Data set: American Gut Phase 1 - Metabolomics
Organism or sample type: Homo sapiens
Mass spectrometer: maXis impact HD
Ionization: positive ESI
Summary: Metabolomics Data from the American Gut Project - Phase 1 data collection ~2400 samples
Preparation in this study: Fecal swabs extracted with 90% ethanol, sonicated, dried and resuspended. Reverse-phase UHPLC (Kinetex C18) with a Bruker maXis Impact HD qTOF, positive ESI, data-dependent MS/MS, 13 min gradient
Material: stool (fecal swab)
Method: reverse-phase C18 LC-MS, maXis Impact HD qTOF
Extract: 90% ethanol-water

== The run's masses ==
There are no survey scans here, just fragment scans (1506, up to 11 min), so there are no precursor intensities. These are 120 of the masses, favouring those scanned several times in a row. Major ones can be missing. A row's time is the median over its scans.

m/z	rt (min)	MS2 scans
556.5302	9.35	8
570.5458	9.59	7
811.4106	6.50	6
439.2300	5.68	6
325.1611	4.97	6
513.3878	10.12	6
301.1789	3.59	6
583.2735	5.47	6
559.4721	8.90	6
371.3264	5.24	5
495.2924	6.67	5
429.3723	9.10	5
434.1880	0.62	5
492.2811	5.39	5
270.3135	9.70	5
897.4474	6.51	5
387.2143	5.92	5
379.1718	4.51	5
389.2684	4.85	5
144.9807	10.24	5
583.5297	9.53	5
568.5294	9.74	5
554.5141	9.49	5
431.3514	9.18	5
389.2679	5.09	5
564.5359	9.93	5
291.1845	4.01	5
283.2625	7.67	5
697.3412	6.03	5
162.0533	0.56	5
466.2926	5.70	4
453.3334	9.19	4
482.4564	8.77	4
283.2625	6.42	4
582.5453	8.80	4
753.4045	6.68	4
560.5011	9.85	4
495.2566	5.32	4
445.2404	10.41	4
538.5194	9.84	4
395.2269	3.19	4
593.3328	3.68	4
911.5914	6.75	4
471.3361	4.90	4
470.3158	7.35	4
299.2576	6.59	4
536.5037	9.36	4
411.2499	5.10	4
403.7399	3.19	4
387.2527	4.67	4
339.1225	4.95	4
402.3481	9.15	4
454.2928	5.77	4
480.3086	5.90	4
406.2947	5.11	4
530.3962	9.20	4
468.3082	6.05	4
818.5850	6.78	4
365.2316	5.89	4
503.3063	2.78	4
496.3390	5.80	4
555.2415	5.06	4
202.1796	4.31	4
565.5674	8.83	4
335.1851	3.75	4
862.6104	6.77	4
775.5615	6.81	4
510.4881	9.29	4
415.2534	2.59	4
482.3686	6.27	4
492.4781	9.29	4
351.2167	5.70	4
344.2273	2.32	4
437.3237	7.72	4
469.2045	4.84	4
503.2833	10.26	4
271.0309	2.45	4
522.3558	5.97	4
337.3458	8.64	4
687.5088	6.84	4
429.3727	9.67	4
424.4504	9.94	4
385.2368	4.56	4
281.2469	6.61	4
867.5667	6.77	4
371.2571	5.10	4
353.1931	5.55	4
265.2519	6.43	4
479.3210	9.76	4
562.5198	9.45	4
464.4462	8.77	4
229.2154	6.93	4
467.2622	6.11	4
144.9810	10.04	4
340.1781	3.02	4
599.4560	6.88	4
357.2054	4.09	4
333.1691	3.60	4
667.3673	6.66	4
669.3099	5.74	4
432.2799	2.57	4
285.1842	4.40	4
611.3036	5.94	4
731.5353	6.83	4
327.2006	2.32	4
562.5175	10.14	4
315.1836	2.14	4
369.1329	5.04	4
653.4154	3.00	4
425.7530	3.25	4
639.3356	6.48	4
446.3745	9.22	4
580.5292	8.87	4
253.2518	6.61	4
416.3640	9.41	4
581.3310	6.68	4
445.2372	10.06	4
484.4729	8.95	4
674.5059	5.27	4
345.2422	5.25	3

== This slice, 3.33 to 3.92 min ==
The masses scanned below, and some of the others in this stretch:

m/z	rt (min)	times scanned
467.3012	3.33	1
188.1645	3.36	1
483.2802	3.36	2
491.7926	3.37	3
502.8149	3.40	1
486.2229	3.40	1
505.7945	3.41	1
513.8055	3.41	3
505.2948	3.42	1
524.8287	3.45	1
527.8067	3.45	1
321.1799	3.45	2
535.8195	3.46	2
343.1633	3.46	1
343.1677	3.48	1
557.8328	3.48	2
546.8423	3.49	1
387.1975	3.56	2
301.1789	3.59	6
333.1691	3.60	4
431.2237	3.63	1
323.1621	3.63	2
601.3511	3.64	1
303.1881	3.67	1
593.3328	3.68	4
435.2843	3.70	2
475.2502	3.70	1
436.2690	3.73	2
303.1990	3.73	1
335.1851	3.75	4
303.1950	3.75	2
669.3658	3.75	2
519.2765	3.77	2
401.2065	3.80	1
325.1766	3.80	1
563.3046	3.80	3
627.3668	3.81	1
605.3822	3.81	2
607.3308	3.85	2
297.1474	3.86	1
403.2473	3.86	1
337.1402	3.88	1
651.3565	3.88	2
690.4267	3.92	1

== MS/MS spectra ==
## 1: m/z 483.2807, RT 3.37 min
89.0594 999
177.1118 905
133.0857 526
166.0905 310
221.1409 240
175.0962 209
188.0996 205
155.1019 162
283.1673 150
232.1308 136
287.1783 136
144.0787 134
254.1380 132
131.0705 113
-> Low-mass fragments fit 133.0857 C6H13O3+, 131.0705 C6H11O3+, 89.0594 C4H9O2+. Possible markers: 133.0857 (polyethylene glycol unit), 89.0594 (polyethylene glycol unit).

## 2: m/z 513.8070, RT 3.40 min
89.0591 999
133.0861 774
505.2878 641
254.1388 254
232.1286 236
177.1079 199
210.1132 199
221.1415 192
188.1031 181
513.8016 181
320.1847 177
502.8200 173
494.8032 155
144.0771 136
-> Low-mass fragments fit 133.0861 C6H13O3+, 89.0591 C4H9O2+. Possible markers: 133.0861 (polyethylene glycol unit), 89.0591 (polyethylene glycol unit).

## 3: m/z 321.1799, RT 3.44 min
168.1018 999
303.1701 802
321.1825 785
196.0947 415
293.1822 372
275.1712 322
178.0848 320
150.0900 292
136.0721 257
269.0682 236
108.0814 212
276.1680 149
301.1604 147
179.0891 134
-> Not annotated.

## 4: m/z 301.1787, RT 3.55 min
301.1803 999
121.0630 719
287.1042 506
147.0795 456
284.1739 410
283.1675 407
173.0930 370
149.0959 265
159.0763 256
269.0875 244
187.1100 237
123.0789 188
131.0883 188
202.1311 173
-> Precursor loses H2O to 283.1675. Low-mass fragments fit 149.0959 C10H13O+.

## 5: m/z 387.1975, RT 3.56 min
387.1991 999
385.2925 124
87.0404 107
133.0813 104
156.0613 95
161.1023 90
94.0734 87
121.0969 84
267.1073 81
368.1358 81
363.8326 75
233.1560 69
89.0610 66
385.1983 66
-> Composition C17H32NaO8+; not identified further. Another ion of the same compound would help confirm this.

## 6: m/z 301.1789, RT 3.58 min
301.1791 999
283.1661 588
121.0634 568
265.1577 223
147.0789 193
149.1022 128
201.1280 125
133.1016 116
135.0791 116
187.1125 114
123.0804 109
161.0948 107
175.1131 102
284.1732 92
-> Composition C19H25O3+; not identified further. This scan alone may not settle the call.

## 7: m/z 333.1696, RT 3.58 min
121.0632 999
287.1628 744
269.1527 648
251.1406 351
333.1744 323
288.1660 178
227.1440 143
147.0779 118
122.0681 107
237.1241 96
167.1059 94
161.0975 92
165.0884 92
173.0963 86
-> Ion formula probably C19H25O5+. Another ion of the same compound would help confirm this.
Assigned peaks:
167.1059: C10H15O2+ (loss of C9H10O3)
173.0963: C12H13O+ (loss of C7H12O4)
251.1406: C18H19O+
269.1527: C18H21O2+ (loss of CH2O2 + H2O)
287.1628: C18H23O3+ (loss of CH2O2)

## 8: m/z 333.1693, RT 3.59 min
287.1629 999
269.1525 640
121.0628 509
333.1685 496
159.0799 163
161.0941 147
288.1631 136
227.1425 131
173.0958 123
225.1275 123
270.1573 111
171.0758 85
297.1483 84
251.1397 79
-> Ion formula probably C19H25O5+. Another ion of the same compound would help confirm this.
Assigned peaks:
159.0799: C11H11O+ (loss of C8H14O4)
173.0958: C12H13O+ (loss of C7H12O4)
225.1275: C16H17O+ (loss of C3H8O4)
227.1425: C16H19O+ (loss of C3H6O4)
269.1525: C18H21O2+ (loss of CH2O2 + H2O)
287.1629: C18H23O3+ (loss of CH2O2)
297.1483: C19H21O3+ (loss of 2 H2O)
333.1685: precursor

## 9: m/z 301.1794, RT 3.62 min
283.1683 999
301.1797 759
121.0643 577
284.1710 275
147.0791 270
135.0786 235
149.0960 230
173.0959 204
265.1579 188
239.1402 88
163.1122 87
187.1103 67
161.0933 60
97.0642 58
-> Composition C19H25O3+; not identified further. Likely class: Steroids and steroid derivatives.
Assigned peaks:
97.0642: C6H9O+
121.0643: C8H9O+ (loss of C11H16O2)
147.0791: C10H11O+ (loss of C9H14O2)
149.0960: C10H13O+ (loss of C9H12O2)
173.0959: C12H13O+ (loss of C7H12O2)
187.1103: C13H15O+ (loss of C6H10O2)
265.1579: C19H21O+ (loss of 2 H2O)
283.1683: C19H23O2+ (loss of H2O)
301.1797: precursor

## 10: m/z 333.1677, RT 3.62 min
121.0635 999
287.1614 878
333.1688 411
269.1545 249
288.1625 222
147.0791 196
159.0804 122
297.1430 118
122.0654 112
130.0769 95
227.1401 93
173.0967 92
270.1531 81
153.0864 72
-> Ion formula probably C19H25O5+. This scan alone may not settle the call.
Assigned peaks:
121.0635: C8H9O+
147.0791: C10H11O+ (loss of C9H14O4)
159.0804: C11H11O+ (loss of C8H14O4)
287.1614: C18H23O3+ (loss of CH2O2)
333.1688: precursor

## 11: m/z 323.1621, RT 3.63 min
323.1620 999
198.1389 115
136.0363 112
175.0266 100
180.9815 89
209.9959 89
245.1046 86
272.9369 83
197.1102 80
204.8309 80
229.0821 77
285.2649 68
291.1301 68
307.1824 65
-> Composition C19H24NaO3+; not identified further. Another ion of the same compound would help confirm this.

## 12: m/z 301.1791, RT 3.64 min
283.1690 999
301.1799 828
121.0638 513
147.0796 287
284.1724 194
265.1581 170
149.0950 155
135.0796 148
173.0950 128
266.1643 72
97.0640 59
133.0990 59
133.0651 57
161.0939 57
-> Composition C19H25O3+; not identified further. Likely class: Steroids and steroid derivatives.
Assigned peaks:
97.0640: C6H9O+
121.0638: C8H9O+ (loss of C11H16O2)
133.0651: C9H9O+ (loss of C10H16O2)
135.0796: C9H11O+ (loss of C10H14O2)
147.0796: C10H11O+ (loss of C9H14O2)
149.0950: C10H13O+ (loss of C9H12O2)
173.0950: C12H13O+ (loss of C7H12O2)
265.1581: C19H21O+ (loss of 2 H2O)
283.1690: C19H23O2+ (loss of H2O)
301.1799: precursor

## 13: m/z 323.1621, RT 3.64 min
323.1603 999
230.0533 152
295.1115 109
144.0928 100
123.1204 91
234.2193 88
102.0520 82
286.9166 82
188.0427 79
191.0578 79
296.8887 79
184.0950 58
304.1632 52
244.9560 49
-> Composition C19H24NaO3+; not identified further. Another ion of the same compound would help confirm this.

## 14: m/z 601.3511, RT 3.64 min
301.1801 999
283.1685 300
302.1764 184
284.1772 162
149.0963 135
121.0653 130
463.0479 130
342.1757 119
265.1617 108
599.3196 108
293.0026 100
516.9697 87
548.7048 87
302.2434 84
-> Ion formula probably C38H49O6+.
Assigned peaks:
121.0653: C8H9O+
149.0963: C10H13O+
283.1685: C19H23O2+
284.1772: C19H24O2+•
301.1801: C19H25O3+

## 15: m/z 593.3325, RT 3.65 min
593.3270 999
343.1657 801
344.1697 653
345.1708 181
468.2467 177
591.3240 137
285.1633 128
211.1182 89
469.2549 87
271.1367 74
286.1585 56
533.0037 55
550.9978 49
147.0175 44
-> Ion formula probably C33H45N4O6+. Likely class: Tetrapyrroles and derivatives.
Chance of each structure for C33H44N4O6 [M+H]+:
Urobilinogen, CCC1=C(C)C(Cc2[nH]c(Cc3[nH]c(CC4NC(=O)C(C)=C4CC)c(C)c3CCC(=O)O)c(CCC(=O)O)c2C)NC1=O 47%
CCC1=C(C)C(Cc2[nH]c(Cc3[nH]c(C=C4NC(=O)C(C)C4CC)c(C)c3CCC(=O)O)c(CCC(=O)O)c2C)NC1=O 6%
CCC=C(C)C(Cc1[nH]c(C=C2N=C(CC3NC(=O)C(C)=C3CC)C(C)=C2CCC(=O)O)c(CCC(=O)O)c1C)NC=O 3%
other 44%
Assigned peaks:
211.1182: C9H15N4O2+
285.1633: C22H21+
286.1585: C21H20N+
344.1697: C19H24N2O4+•
468.2467: C26H34N3O5+ (loss of C7H11NO)
469.2549: C28H37O6+ (loss of C5H8N4)

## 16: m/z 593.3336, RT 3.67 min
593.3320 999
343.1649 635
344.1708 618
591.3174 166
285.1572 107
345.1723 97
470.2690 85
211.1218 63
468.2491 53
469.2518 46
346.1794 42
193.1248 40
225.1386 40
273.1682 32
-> Ion C33H45N4O6+, likely [M+H]+ of C33H44N4O6; structure open. Likely class: Tetrapyrroles and derivatives.
Chance of each structure for C33H44N4O6 [M+H]+:
CCC1=C(C)C(=O)NC1CC1=NC(=Cc2[nH]c(CC3NC(=O)C(CC)C3C)c(C)c2CCC(=O)O)C(CCC(=O)O)=C1C (in silico) 12%
CCC=C(C)C(Cc1[nH]c(C=C2N=C(CC3NC(=O)C(C)=C3CC)C(C)=C2CCC(=O)O)c(CCC(=O)O)c1C)NC=O 4%
other 84%
Assigned peaks:
211.1218: C14H15N2+
225.1386: C15H17N2+
285.1572: C17H21N2O2+
343.1649: C19H23N2O4+
344.1708: C19H24N2O4+•
346.1794: C23H24NO2+
470.2690: C31H36NO3+ (loss of C2H9N3O3)
593.3320: precursor

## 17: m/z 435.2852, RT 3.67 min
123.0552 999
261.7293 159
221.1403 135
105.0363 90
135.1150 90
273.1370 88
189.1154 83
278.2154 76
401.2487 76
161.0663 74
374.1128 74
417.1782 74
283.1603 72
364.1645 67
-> Not annotated.

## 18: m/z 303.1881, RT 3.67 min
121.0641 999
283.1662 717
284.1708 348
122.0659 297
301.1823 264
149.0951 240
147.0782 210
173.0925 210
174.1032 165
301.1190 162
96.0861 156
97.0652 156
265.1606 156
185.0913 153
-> Low-mass fragments fit 97.0652 C6H9O+.

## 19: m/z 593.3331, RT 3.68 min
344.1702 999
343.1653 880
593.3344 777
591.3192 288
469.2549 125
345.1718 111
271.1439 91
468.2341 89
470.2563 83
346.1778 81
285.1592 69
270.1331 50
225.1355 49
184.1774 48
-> Ion C33H45N4O6+, likely [M+H]+ of C33H44N4O6; structure open. This scan alone may not settle the call.
Chance of each structure for C33H44N4O6 [M+H]+:
CCC1=C(C)C(=O)NC1CC1=NC(=Cc2[nH]c(CC3NC(=O)C(CC)C3C)c(C)c2CCC(=O)O)C(CCC(=O)O)=C1C (in silico) 10%
CCC=C(C)C(Cc1[nH]c(C=C2N=C(CC3NC(=O)C(C)=C3CC)C(C)=C2CCC(=O)O)c(CCC(=O)O)c1C)NC=O 3%
other 87%
Assigned peaks:
270.1331: C13H20NO5+
271.1439: C16H19N2O2+
285.1592: C17H21N2O2+
343.1653: C19H23N2O4+
344.1702: C19H24N2O4+•
346.1778: C23H24NO2+
468.2341: C27H34NO6+ (loss of C6H11N3)
469.2549: C28H37O6+ (loss of C5H8N4)
593.3344: precursor

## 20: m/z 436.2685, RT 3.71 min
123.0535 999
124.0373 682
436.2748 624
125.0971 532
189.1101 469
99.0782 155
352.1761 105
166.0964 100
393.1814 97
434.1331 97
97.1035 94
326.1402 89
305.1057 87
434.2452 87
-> Low-mass fragments fit 166.0964 C8H12N3O+.

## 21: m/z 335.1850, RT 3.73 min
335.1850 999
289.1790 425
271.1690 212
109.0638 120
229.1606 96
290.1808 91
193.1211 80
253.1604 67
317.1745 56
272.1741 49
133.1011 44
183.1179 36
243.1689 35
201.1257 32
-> Composition C19H27O5+; not identified further.
Assigned peaks:
109.0638: C7H9O+
133.1011: C10H13+
193.1211: C12H17O2+ (loss of C7H10O3)
201.1257: C14H17O+ (loss of C5H10O4)
271.1690: C18H23O2+ (loss of CH2O2 + H2O)
289.1790: C18H25O3+ (loss of CH2O2)
317.1745: C19H25O4+ (loss of H2O)
335.1850: precursor

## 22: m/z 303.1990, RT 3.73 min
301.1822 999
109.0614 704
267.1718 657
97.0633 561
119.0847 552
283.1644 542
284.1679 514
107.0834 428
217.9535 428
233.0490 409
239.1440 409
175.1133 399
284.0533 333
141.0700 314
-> Not annotated.

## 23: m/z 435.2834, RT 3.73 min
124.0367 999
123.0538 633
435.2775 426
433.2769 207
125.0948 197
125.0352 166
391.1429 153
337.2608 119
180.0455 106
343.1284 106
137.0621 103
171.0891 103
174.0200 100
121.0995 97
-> No annotation.

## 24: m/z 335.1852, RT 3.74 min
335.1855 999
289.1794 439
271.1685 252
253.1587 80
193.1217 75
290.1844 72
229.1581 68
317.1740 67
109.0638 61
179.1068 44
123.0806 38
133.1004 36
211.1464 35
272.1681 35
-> Composition C19H27O5+; not identified further.
Assigned peaks:
109.0638: C7H9O+
123.0806: C8H11O+
133.1004: C10H13+
179.1068: C11H15O2+ (loss of C8H12O3)
193.1217: C12H17O2+ (loss of C7H10O3)
211.1464: C16H19+ (loss of C3H8O5)
229.1581: C16H21O+ (loss of C3H6O4)
253.1587: C18H21O+
271.1685: C18H23O2+ (loss of CH2O2 + H2O)
289.1794: C18H25O3+ (loss of CH2O2)
317.1740: C19H25O4+ (loss of H2O)
335.1855: precursor

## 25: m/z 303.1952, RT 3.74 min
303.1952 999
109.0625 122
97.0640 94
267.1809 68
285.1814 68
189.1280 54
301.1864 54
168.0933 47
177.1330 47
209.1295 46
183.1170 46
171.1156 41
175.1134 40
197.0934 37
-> Composition C19H27O3+; not identified further.

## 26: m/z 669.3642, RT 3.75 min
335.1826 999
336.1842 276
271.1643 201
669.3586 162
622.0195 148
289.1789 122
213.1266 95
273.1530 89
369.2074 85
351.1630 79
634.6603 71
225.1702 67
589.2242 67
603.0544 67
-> Ion formula probably C38H53O10+. This scan alone may not settle the call.
Assigned peaks:
213.1266: C15H17O+
289.1789: C18H25O3+
335.1826: C19H27O5+
351.1630: C15H27O9+
669.3586: precursor

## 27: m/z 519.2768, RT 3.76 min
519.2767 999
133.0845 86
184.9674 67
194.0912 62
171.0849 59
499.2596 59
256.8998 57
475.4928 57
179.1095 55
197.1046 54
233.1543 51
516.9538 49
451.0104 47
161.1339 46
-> Ion formula probably C25H43O11+. This scan alone may not settle the call.

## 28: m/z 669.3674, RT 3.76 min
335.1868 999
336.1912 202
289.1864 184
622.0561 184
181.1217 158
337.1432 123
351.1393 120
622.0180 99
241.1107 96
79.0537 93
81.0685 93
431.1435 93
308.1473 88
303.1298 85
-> Ion formula probably C29H58NaO15+. Another ion of the same compound would help confirm this.

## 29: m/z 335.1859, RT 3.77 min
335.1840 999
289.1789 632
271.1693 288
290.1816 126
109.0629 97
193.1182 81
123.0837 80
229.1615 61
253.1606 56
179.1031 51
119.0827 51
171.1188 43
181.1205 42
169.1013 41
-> Composition C19H27O5+; not identified further. This scan alone may not settle the call.
Assigned peaks:
169.1013: C13H13+ (loss of C6H14O5)
181.1205: C11H17O2+ (loss of C8H10O3)
271.1693: C18H23O2+ (loss of CH2O2 + H2O)
289.1789: C18H25O3+ (loss of CH2O2)
335.1840: precursor

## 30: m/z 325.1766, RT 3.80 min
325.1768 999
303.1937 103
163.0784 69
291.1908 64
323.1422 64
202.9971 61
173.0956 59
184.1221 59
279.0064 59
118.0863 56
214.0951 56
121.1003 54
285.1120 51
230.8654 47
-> Composition C19H26NaO3+; not identified further. Another ion of the same compound would help confirm this.

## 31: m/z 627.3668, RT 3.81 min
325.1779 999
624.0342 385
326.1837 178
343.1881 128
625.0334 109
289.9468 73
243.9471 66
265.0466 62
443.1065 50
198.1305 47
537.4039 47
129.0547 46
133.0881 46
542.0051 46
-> Ion formula probably C40H51O6+.
Assigned peaks:
129.0547: C6H9O3+
325.1779: C21H25O3+
343.1881: C21H27O4+

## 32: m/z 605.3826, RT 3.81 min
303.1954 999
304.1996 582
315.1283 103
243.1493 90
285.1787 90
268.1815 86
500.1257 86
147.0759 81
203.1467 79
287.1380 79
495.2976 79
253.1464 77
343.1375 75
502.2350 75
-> Composition C38H53O6+; not identified further. This scan alone may not settle the call.
Assigned peaks:
303.1954: C19H27O3+

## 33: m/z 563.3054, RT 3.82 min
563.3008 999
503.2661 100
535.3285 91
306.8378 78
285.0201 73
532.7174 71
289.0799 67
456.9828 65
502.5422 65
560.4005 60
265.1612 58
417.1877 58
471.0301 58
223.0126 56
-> Ion formula probably C25H48NaO12+. Another ion of the same compound would help confirm this.

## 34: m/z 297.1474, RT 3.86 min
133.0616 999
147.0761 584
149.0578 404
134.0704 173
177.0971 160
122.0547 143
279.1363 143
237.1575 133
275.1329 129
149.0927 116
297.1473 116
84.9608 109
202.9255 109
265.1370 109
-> Ion formula probably C19H21O3+. Some main peaks are unassigned, so the spectrum may be mixed.

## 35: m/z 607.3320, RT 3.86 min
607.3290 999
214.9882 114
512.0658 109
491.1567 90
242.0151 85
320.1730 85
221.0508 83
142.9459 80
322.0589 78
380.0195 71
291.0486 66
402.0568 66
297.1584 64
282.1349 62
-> Ion formula probably C29H51O13+. This scan alone may not settle the call.

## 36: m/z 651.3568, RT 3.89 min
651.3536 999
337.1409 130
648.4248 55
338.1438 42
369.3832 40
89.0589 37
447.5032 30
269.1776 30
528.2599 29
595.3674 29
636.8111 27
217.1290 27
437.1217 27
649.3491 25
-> Low-mass fragments fit 89.0589 C4H9O2+. Possible markers: 89.0589 (polyethylene glycol unit).

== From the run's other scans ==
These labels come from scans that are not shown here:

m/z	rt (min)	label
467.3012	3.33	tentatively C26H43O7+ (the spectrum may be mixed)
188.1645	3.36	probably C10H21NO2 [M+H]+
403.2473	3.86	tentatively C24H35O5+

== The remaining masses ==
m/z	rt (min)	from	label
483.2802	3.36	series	probably an ethoxylated polymer, in a series 44.026 Da apart in neutral mass
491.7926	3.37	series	probably an ethoxylated polymer, in a series 44.026 Da apart in neutral mass
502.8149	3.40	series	probably an ethoxylated polymer, in a series 44.026 Da apart in neutral mass
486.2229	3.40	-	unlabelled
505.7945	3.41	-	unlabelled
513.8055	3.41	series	probably an ethoxylated polymer, in a series 44.026 Da apart in neutral mass
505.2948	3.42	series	probably an ethoxylated polymer, in a series 44.026 Da apart in neutral mass
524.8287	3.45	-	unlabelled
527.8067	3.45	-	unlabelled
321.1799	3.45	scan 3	unlabelled
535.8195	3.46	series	probably an ethoxylated polymer, in a series 44.026 Da apart in neutral mass
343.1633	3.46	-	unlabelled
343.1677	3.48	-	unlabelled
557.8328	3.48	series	probably an ethoxylated polymer, in a series 44.026 Da apart in neutral mass
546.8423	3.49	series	probably an ethoxylated polymer, in a series 44.026 Da apart in neutral mass
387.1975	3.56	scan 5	probably C17H32NaO8+, in a PEG-type series, so probably a contaminant
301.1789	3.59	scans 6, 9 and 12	probably C19H25O3+
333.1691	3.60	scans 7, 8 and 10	tentatively C19H25O5+
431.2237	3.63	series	probably an ethoxylated polymer, in a series 44.026 Da apart in neutral mass
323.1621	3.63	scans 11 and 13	probably C19H24NaO3+
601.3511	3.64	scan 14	tentatively C38H49O6+
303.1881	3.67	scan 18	unlabelled
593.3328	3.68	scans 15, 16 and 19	probably C33H44N4O6 [M+H]+
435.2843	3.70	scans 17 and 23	unlabelled
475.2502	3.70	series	probably an ethoxylated polymer, in a series 44.026 Da apart in neutral mass
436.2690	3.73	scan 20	unlabelled
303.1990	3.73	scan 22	unlabelled
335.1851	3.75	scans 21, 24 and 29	C19H27O5+
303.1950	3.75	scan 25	probably C19H27O3+
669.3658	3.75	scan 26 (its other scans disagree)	tentatively C38H53O10+
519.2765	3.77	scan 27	tentatively C25H43O11+, in a PEG-type series, so probably a contaminant
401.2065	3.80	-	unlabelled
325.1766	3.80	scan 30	probably C19H26NaO3+
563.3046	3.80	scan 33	tentatively C25H48NaO12+, in a PEG-type series, so probably a contaminant
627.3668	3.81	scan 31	tentatively C40H51O6+
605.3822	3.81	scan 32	probably C38H53O6+
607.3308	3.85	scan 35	tentatively C29H51O13+, in a PEG-type series, so probably a contaminant
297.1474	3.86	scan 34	tentatively C19H21O3+ (the spectrum may be mixed)
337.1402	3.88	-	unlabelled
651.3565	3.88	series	probably an ethoxylated polymer, in a series 44.026 Da apart in neutral mass
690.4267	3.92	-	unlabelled